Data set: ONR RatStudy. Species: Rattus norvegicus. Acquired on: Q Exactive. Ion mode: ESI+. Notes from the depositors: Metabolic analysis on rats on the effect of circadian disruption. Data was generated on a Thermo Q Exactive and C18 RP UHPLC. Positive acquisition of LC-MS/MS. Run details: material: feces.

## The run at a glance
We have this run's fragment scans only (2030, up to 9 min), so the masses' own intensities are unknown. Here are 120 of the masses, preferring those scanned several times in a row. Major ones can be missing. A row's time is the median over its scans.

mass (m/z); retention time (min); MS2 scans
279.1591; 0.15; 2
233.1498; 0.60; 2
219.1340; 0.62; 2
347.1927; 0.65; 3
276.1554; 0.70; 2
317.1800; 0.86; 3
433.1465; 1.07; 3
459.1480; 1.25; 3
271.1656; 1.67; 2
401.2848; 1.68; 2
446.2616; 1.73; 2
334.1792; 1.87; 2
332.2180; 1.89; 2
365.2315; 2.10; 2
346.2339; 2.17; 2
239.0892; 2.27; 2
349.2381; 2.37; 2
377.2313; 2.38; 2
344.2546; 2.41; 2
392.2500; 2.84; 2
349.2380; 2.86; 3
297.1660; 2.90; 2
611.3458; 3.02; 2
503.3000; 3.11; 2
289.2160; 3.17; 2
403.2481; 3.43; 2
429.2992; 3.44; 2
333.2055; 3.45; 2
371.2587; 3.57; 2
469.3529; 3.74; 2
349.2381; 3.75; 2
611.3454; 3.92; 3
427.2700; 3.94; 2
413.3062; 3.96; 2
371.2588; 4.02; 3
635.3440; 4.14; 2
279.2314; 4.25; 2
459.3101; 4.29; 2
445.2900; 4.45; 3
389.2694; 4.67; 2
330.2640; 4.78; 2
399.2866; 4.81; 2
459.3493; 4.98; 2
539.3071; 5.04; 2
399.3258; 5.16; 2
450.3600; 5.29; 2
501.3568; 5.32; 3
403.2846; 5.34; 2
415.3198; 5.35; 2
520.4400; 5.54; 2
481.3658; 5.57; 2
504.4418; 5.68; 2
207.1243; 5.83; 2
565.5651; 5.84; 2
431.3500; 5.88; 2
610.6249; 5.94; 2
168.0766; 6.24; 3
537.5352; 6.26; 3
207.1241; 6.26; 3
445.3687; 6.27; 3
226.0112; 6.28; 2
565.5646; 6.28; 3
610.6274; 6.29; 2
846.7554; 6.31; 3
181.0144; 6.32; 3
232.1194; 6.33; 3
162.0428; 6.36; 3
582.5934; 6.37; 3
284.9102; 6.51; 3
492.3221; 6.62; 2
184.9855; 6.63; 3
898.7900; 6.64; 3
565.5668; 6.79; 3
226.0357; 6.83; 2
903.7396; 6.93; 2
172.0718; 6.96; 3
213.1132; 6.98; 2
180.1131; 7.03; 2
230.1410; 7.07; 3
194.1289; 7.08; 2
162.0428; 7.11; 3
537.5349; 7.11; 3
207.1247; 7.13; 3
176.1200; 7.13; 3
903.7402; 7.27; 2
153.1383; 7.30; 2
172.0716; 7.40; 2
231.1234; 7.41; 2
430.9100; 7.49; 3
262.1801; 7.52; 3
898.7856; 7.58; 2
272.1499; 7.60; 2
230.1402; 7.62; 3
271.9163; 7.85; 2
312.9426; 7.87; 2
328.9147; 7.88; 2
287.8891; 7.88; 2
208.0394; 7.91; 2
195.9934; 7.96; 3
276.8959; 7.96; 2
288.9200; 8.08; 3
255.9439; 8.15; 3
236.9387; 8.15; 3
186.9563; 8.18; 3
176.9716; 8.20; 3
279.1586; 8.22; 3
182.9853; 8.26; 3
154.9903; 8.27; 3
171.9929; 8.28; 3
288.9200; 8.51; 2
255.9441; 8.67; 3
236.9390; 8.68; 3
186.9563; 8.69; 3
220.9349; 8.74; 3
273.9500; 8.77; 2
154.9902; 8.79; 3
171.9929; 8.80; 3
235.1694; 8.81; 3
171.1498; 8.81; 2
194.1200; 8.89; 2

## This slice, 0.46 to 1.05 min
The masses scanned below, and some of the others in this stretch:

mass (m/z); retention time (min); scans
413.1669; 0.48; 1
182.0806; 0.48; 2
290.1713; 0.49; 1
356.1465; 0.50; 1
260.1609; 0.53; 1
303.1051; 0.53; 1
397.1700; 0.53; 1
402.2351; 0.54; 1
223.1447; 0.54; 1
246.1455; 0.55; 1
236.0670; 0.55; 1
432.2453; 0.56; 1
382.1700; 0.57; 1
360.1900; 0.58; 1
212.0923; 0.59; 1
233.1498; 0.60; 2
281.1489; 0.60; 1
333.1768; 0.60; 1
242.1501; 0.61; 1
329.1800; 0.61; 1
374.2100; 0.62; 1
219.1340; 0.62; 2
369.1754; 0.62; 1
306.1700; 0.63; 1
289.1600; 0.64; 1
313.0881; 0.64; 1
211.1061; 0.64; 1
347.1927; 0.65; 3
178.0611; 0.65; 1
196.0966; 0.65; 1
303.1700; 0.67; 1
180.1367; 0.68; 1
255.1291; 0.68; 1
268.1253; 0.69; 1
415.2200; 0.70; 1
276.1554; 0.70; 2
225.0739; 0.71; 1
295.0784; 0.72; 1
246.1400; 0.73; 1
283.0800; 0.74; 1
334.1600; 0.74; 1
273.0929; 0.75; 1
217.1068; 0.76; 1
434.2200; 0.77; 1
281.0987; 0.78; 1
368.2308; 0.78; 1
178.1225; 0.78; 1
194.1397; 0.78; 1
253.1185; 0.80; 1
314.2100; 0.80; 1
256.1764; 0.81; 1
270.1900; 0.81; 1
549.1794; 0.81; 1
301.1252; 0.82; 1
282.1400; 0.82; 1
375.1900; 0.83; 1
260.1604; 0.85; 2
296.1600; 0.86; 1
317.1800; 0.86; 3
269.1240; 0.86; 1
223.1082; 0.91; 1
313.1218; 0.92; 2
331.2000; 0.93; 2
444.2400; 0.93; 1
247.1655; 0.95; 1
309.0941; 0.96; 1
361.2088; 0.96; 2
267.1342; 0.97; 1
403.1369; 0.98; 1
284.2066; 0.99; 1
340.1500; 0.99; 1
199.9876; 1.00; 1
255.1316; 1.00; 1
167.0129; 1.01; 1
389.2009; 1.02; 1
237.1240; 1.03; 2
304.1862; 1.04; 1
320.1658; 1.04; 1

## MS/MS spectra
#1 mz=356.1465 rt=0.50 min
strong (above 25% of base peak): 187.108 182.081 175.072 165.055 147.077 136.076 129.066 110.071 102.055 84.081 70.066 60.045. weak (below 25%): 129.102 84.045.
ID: Tentatively Ser-Ser-Tyr, NC(CO)C(=O)NC(CO)C(=O)NC(Cc1ccc(O)cc1)C(=O)O or a related isomer (C15H21N3O7, [M+H]+).
Annotated peaks: 60.045 C2H6NO+; 70.066 C4H8N+; 84.045 C4H6NO+; 84.081 C5H10N+; 102.055 C4H8NO2+; 110.071 C5H8N3+; 129.066 C5H9N2O2+; 129.102 C6H13N2O+; 136.076 C8H10NO+; 147.077 C5H11N2O3+; 165.055 C9H9O3+; 175.072 C6H11N2O4+; 182.081 C9H12NO3+; 187.108 C8H15N2O3+

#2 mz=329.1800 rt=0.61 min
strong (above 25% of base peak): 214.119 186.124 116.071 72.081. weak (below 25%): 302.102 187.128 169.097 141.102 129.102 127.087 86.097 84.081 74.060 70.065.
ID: Tentatively Asn-Val-Pro, CC(C)C(NC(=O)C(N)CC(N)=O)C(=O)N1CCCC1C(=O)O or a related isomer (C14H24N4O5, [M+H]+).
Annotated peaks: 70.065 C4H8N+; 72.081 C4H10N+; 74.060 C3H8NO+; 84.081 C5H10N+; 86.097 C5H12N+; 116.071 C5H10NO2+; 127.087 C6H11N2O+; 129.102 C6H13N2O+; 141.102 C7H13N2O+; 169.097 C8H13N2O2+; 186.124 C8H16N3O2+; 214.119 C9H16N3O3+

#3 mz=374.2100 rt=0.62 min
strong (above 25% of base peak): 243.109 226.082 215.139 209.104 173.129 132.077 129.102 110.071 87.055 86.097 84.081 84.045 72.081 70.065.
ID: Fragments with one fitting formula: 87.055 C3H7N2O+, 86.097 C5H12N+, 84.081 C5H10N+, 84.045 C4H6NO+, 72.081 C4H10N+, 70.065 C4H8N+. Tentative formulas, best first: C17H32N3O4S+, score 0.42; C20H28N3O4+, score 0.13.

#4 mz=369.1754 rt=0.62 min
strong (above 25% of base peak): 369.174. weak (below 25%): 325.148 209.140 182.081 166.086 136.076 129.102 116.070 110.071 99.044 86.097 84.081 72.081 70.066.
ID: Tentatively Ser-Gln-Ile, CCC(C)C(NC(=O)C(CCC(N)=O)NC(=O)C(N)CO)C(=O)O or a related isomer (C14H26N4O6, [M+Na]+). This ion alone may not settle the call.
Annotated peaks: 70.066 C4H8N+; 72.081 C4H10N+; 84.081 C5H10N+; 86.097 C5H12N+; 99.044 C5H7O2+; 110.071 C5H8N3+; 116.070 C5H10NO2+; 129.102 C6H13N2O+; 136.076 C8H10NO+; 166.086 C9H12NO2+; 182.081 C9H12NO3+; 325.148 C12H22N4NaO5+ (C2H4O lost); 369.174 C14H26N4NaO6+ (precursor)

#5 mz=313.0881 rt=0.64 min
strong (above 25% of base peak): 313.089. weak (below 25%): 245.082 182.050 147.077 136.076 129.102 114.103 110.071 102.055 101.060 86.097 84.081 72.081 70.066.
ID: Fragments with one fitting formula: 102.055 C4H8NO2+, 86.097 C5H12N+, 84.081 C5H10N+, 72.081 C4H10N+, 70.066 C4H8N+.

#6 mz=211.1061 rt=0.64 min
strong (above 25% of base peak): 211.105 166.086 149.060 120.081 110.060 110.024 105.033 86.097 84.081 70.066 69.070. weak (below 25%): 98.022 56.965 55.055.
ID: Best ion formula, uncertain: C8H16N2NaO3+.
Annotated peaks: 55.055 C4H7+; 69.070 C5H9+; 70.066 C4H8N+; 84.081 C5H10N+; 86.097 C5H12N+; 98.022 C2H5NNaO2+; 105.033 C7H5O+; 110.024 C5H4NO2+; 110.060 C6H8NO+; 120.081 C8H10N+; 211.105 C8H16N2NaO3+ (precursor)

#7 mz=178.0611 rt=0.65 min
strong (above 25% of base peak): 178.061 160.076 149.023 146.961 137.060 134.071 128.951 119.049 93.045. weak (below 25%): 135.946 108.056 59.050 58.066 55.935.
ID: Likely formula C8H7N3O2 ([M+H]+, ion C8H8N3O2+).

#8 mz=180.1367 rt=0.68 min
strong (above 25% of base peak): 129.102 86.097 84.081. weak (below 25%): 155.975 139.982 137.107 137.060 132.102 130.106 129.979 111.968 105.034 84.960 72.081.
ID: Fragments with one fitting formula: 137.107 C8H13N2+, 86.097 C5H12N+, 84.081 C5H10N+, 72.081 C4H10N+.

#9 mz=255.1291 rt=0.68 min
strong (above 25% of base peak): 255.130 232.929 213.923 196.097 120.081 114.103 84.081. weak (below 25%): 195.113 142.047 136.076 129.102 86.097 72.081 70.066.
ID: Fragments with one fitting formula: 120.081 C8H10N+, 86.097 C5H12N+, 84.081 C5H10N+, 72.081 C4H10N+, 70.066 C4H8N+.

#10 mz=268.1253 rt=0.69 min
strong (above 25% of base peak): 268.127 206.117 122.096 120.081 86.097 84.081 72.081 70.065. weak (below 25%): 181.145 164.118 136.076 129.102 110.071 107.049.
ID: Best ion formula, uncertain: C10H19N3NaO4+. This ion alone may not settle the call.
Annotated peaks: 70.065 C4H8N+; 72.081 C4H10N+; 84.081 C5H10N+; 86.097 C5H12N+; 107.049 C7H7O+; 110.071 C5H8N3+; 120.081 C8H10N+; 122.096 C8H12N+; 129.102 C6H13N2O+; 136.076 C8H10NO+; 164.118 C9H14N3+; 268.127 C10H19N3NaO4+ (precursor)

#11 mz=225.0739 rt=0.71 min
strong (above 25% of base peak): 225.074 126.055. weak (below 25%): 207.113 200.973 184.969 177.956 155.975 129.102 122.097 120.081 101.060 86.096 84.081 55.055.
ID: Fragments with one fitting formula: 120.081 C8H10N+, 55.055 C4H7+.

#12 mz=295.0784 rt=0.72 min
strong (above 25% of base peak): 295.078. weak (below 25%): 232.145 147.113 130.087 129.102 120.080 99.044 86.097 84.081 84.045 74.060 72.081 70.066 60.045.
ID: Best ion formula, uncertain: C10H19N2O4S2+. This spectrum alone may not be enough to confirm it.
Annotated peaks: 60.045 C2H6NO+; 70.066 C4H8N+; 72.081 C4H10N+; 74.060 C3H8NO+; 84.045 C4H6NO+; 84.081 C5H10N+; 86.097 C5H12N+; 99.044 C5H7O2+; 120.080 C8H10N+; 129.102 C6H13N2O+; 130.087 C6H12NO2+; 147.113 C6H15N2O2+; 295.078 C10H19N2O4S2+ (precursor)
Candidates for C10H18N2O4S2 [M+H]+, with the chance of each: CCC(C)C1=NC(C(=O)NCCS(=O)(=O)O)CS1, p=26%; not listed, p=74%

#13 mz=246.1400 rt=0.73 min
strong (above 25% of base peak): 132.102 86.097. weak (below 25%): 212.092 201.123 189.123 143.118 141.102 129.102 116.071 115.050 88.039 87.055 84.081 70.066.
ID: Fragments with one fitting formula: 87.055 C3H7N2O+.

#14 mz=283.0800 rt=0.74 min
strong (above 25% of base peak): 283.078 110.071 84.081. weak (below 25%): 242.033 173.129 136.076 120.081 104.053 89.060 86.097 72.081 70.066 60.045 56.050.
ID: Best ion formula, uncertain: C16H12NO4+. What was isolated is the M+1 isotope of that ion.

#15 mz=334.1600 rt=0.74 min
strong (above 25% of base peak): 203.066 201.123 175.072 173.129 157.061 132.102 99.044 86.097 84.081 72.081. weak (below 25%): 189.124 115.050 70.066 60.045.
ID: Likely formula C13H23N3O7 ([M+H]+, ion C13H24N3O7+).
Annotated peaks: 60.045 C2H6NO+; 70.066 C4H8N+; 72.081 C4H10N+; 84.081 C5H10N+; 86.097 C5H12N+; 99.044 C5H7O2+; 115.050 C4H7N2O2+; 132.102 C6H14NO2+; 157.061 C6H9N2O3+; 173.129 C8H17N2O2+; 175.072 C6H11N2O4+; 189.124 C8H17N2O3+; 201.123 C9H17N2O3+; 203.066 C7H11N2O5+
Candidates for C13H23N3O7 [M+H]+, with the chance of each: Ser-Asp-Leu, CC(C)CC(NC(=O)C(CC(=O)O)NC(=O)C(N)CO)C(=O)O, p=6%; Ser-Asp-Ile, CCC(C)C(NC(=O)C(CC(=O)O)NC(=O)C(N)CO)C(=O)O, p=5%; not listed, p=89%

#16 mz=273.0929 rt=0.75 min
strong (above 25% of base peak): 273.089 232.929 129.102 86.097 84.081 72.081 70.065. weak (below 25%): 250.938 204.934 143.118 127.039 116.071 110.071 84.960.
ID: Fragments with one fitting formula: 72.081 C4H10N+, 70.065 C4H8N+.

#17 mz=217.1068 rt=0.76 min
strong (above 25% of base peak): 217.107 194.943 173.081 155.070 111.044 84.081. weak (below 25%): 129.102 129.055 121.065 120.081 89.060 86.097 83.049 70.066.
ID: Fragments with one fitting formula: 120.081 C8H10N+, 89.060 C4H9O2+, 86.097 C5H12N+, 84.081 C5H10N+, 70.066 C4H8N+.

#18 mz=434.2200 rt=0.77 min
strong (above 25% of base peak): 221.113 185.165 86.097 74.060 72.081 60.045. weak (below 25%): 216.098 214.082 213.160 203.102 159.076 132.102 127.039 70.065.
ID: Fragments with one fitting formula: 159.076 C6H11N2O3+, 86.097 C5H12N+, 74.060 C3H8NO+, 72.081 C4H10N+, 70.065 C4H8N+, 60.045 C2H6NO+.

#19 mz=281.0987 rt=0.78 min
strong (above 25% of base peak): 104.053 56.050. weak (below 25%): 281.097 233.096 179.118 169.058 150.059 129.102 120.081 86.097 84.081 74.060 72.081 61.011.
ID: [M+H]+ of C10H20N2O3S2; probably H-met-met-oh, CSCCC(N)C(=O)NC(CCSC)C(=O)O or a near isomer.
Annotated peaks: 56.050 C3H6N+; 61.011 C2H5S+; 72.081 C4H10N+; 74.060 C3H8NO+; 84.081 C5H10N+; 86.097 C5H12N+; 104.053 C4H10NS+; 120.081 C8H10N+; 129.102 C6H13N2O+; 150.059 C5H12NO2S+; 179.118 C10H15N2O+; 233.096 C9H17N2O3S+ (CH4S lost); 281.097 C10H21N2O3S2+ (precursor)

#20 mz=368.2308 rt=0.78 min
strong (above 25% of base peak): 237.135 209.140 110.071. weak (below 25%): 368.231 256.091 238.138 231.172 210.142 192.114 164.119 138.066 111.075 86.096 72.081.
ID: Likely formula C17H29N5O4 ([M+H]+, ion C17H30N5O4+).
Annotated peaks: 72.081 C4H10N+; 110.071 C5H8N3+; 138.066 C6H8N3O+; 164.119 C9H14N3+; 192.114 C10H14N3O+; 209.140 C10H17N4O+; 231.172 C11H23N2O3+; 237.135 C11H17N4O2+; 368.231 C17H30N5O4+ (precursor)
Candidates for C17H29N5O4 [M+H]+, with the chance of each: CCC(C)C(NC(=O)C(NC(=O)C(N)Cc1cnc[nH]1)C(C)C)C(=O)O, p=17%; CC(C)CC(NC(=O)C(NC(=O)C(N)Cc1cnc[nH]1)C(C)C)C(=O)O, p=6%; not listed, p=77%

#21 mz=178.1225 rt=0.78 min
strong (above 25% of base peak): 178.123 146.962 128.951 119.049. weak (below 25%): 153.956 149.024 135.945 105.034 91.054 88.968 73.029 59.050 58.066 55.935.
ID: Composition C11H16NO+; not identified further. Much of the strong signal is not assigned to this ion.

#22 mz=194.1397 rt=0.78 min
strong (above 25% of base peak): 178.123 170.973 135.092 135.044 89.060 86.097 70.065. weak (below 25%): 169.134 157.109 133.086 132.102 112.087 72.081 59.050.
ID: Composition C9H16N5+; not identified further. This scan alone may not settle the call.
Annotated peaks: 70.065 C4H8N+; 72.081 C4H10N+; 86.097 C5H12N+; 112.087 C5H10N3+ (C4H6N2 lost); 135.092 C8H11N2+ (CH5N3 lost); 178.123 C9H14N4+•

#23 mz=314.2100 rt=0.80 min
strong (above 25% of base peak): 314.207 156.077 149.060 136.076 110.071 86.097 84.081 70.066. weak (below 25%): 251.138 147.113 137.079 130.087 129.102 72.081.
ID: Best ion formula, uncertain: C15H28N3O4+.
Annotated peaks: 70.066 C4H8N+; 72.081 C4H10N+; 84.081 C5H10N+; 86.097 C5H12N+; 110.071 C5H8N3+; 129.102 C6H13N2O+; 130.087 C6H12NO2+; 136.076 C8H10NO+; 147.113 C6H15N2O2+; 149.060 C9H9O2+; 156.077 C6H10N3O2+; 251.138 C13H19N2O3+; 314.207 C15H28N3O4+ (precursor)

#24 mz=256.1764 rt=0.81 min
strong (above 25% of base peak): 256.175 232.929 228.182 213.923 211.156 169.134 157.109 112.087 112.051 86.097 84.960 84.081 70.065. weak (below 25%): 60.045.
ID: Best ion formula, uncertain: C10H26NO6+. This spectrum alone may not be enough to confirm it.

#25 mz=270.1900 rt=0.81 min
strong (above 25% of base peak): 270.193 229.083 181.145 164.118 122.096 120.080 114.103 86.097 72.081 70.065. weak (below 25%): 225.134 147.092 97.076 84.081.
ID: Fragments with one fitting formula: 122.096 C8H12N+, 86.097 C5H12N+, 84.081 C5H10N+, 72.081 C4H10N+, 70.065 C4H8N+.

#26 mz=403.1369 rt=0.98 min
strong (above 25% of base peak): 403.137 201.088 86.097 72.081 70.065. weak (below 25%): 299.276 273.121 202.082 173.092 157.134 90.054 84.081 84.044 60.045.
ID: Fragments with one fitting formula: 157.134 C8H17N2O+, 90.054 C3H8NO2+, 86.097 C5H12N+, 84.081 C5H10N+, 84.044 C4H6NO+, 72.081 C4H10N+, 70.065 C4H8N+, 60.045 C2H6NO+.

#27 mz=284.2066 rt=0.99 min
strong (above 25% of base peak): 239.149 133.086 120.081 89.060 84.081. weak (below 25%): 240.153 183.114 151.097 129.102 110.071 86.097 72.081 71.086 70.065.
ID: Composition C12H30NO6+; not identified further. This scan alone may not settle the call.
Annotated peaks: 71.086 C5H11+; 89.060 C4H9O2+; 133.086 C6H13O3+; 151.097 C6H15O4+; 239.149 C10H23O6+ (C2H7N lost)

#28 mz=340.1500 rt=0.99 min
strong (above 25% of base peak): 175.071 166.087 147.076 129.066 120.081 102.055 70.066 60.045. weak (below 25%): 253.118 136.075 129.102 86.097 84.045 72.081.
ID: Tentatively Ser-Ser-Phe, NC(CO)C(=O)NC(CO)C(=O)NC(Cc1ccccc1)C(=O)O or a related isomer (C15H21N3O6, [M+H]+).
Annotated peaks: 60.045 C2H6NO+; 70.066 C4H8N+; 72.081 C4H10N+; 84.045 C4H6NO+; 86.097 C5H12N+; 102.055 C4H8NO2+; 120.081 C8H10N+; 129.066 C5H9N2O2+; 129.102 C6H13N2O+; 136.075 C8H10NO+; 147.076 C5H11N2O3+; 166.087 C9H12NO2+; 175.071 C6H11N2O4+; 253.118 C12H17N2O4+ (C3H5NO2 lost)

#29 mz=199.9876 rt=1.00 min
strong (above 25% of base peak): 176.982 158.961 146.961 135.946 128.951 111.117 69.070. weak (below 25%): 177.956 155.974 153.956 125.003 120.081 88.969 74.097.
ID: Reads as inorganic or metal-containing ion.

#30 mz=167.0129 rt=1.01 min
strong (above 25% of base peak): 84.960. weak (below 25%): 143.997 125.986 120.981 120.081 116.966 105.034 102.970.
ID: Reads as calcium adduct ion (CaC5H7N2O2+).

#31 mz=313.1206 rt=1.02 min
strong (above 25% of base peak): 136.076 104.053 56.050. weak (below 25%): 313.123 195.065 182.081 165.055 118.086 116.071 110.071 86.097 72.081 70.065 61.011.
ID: [M+H]+ of C14H20N2O4S; probably Methionyl-tyrosine, CSCCC(N)C(=O)NC(Cc1ccc(O)cc1)C(=O)O or a near isomer.
Annotated peaks: 56.050 C3H6N+; 61.011 C2H5S+; 70.065 C4H8N+; 72.081 C4H10N+; 86.097 C5H12N+; 104.053 C4H10NS+; 116.071 C5H10NO2+; 118.086 C5H12NO2+; 136.076 C8H10NO+; 165.055 C9H9O3+; 182.081 C9H12NO3+; 195.065 C10H11O4+; 313.123 C14H21N2O4S+ (precursor)

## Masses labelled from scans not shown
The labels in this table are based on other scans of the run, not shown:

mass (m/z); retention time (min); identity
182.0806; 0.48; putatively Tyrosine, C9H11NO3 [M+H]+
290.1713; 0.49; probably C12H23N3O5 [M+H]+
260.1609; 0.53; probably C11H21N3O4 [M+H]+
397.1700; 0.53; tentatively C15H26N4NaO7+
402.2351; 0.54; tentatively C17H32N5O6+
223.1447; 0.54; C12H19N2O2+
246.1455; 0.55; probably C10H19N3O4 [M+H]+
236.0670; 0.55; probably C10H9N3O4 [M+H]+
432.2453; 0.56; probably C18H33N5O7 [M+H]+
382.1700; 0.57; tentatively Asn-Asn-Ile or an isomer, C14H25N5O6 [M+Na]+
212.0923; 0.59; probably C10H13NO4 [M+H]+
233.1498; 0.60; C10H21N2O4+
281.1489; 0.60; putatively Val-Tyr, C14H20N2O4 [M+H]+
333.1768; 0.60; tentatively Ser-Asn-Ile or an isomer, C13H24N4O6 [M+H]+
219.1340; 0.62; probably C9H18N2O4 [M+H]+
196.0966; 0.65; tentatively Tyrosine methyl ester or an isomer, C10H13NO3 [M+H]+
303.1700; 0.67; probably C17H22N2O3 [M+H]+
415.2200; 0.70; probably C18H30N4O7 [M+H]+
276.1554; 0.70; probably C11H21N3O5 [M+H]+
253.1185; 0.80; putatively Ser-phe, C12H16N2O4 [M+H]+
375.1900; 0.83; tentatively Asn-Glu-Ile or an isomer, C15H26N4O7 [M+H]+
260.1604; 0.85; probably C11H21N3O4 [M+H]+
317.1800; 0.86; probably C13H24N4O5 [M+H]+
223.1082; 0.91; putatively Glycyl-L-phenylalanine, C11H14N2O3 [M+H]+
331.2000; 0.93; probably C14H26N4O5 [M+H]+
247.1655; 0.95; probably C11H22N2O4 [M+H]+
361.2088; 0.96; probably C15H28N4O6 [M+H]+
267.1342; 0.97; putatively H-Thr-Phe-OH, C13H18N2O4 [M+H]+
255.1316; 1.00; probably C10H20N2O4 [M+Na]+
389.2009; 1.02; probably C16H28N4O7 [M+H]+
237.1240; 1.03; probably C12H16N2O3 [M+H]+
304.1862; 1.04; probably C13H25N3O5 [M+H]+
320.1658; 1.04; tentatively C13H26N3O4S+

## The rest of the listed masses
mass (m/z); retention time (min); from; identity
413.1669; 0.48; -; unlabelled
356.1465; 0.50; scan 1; tentatively Ser-Ser-Tyr or an isomer, C15H21N3O7 [M+H]+
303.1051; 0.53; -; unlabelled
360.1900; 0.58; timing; probably [M+H]+ of the molecule that gives 382.1700 (tentatively Asn-Asn-Ile or an isomer)
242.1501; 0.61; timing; probably [M+H-H2O]+ of the molecule that gives 260.1609 (C11H21N3O4)
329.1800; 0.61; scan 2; tentatively Asn-Val-Pro or an isomer, C14H24N4O5 [M+H]+
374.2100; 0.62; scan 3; unlabelled
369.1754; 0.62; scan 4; tentatively Ser-Gln-Ile or an isomer, C14H26N4O6 [M+Na]+
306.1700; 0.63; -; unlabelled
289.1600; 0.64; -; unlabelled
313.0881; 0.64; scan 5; unlabelled
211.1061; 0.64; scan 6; tentatively C8H16N2NaO3+
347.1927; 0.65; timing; probably [M+H]+ of the molecule that gives 369.1754 (tentatively Ser-Gln-Ile or an isomer)
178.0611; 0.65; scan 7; probably C8H7N3O2 [M+H]+
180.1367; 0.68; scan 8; unlabelled
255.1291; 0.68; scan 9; unlabelled
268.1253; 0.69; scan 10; tentatively C10H19N3NaO4+
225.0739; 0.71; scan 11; unlabelled
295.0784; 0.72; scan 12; tentatively C10H19N2O4S2+
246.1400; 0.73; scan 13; unlabelled
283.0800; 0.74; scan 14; perhaps an isotope peak of C16H12NO4+
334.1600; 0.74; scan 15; probably C13H23N3O7 [M+H]+
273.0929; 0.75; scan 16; unlabelled
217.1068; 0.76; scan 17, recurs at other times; unlabelled (perhaps background, or a peak's tail)
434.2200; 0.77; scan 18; unlabelled
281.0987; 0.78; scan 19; likely H-met-met-oh or an isomer, C10H20N2O3S2 [M+H]+
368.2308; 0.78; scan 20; probably C17H29N5O4 [M+H]+
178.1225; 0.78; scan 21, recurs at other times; probably C11H16NO+ (the spectrum may be mixed) (perhaps background, or a peak's tail)
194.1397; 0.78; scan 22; probably C9H16N5+
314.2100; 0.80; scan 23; tentatively C15H28N3O4+
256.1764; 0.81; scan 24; tentatively C10H26NO6+
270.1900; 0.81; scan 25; unlabelled
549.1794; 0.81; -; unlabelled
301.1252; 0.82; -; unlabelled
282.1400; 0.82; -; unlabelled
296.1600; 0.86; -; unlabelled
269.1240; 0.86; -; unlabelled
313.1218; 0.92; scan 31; likely Methionyl-tyrosine or an isomer, C14H20N2O4S [M+H]+
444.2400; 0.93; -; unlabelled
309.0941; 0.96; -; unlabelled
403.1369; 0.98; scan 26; unlabelled
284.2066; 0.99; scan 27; probably C12H30NO6+
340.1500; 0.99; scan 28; tentatively Ser-Ser-Phe or an isomer, C15H21N3O6 [M+H]+
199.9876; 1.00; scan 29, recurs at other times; probably an inorganic or metal-containing ion (perhaps background, or a peak's tail)
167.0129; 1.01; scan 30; probably a calcium adduct ion

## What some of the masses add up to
- At 0.53 min, 2 masses probably come from one molecule, C11H21N3O4: 260.1609 [M+H]+ and 242.1501 [M+H-H2O]+.
- At 0.57 min, 2 masses probably come from one molecule, tentatively Asn-Asn-Ile or an isomer (C14H25N5O6): 382.1700 [M+Na]+ and 360.1900 [M+H]+.
- At 0.62 min, 2 masses probably come from one molecule, tentatively Ser-Gln-Ile or an isomer (C14H26N4O6): 369.1754 [M+Na]+ and 347.1927 [M+H]+.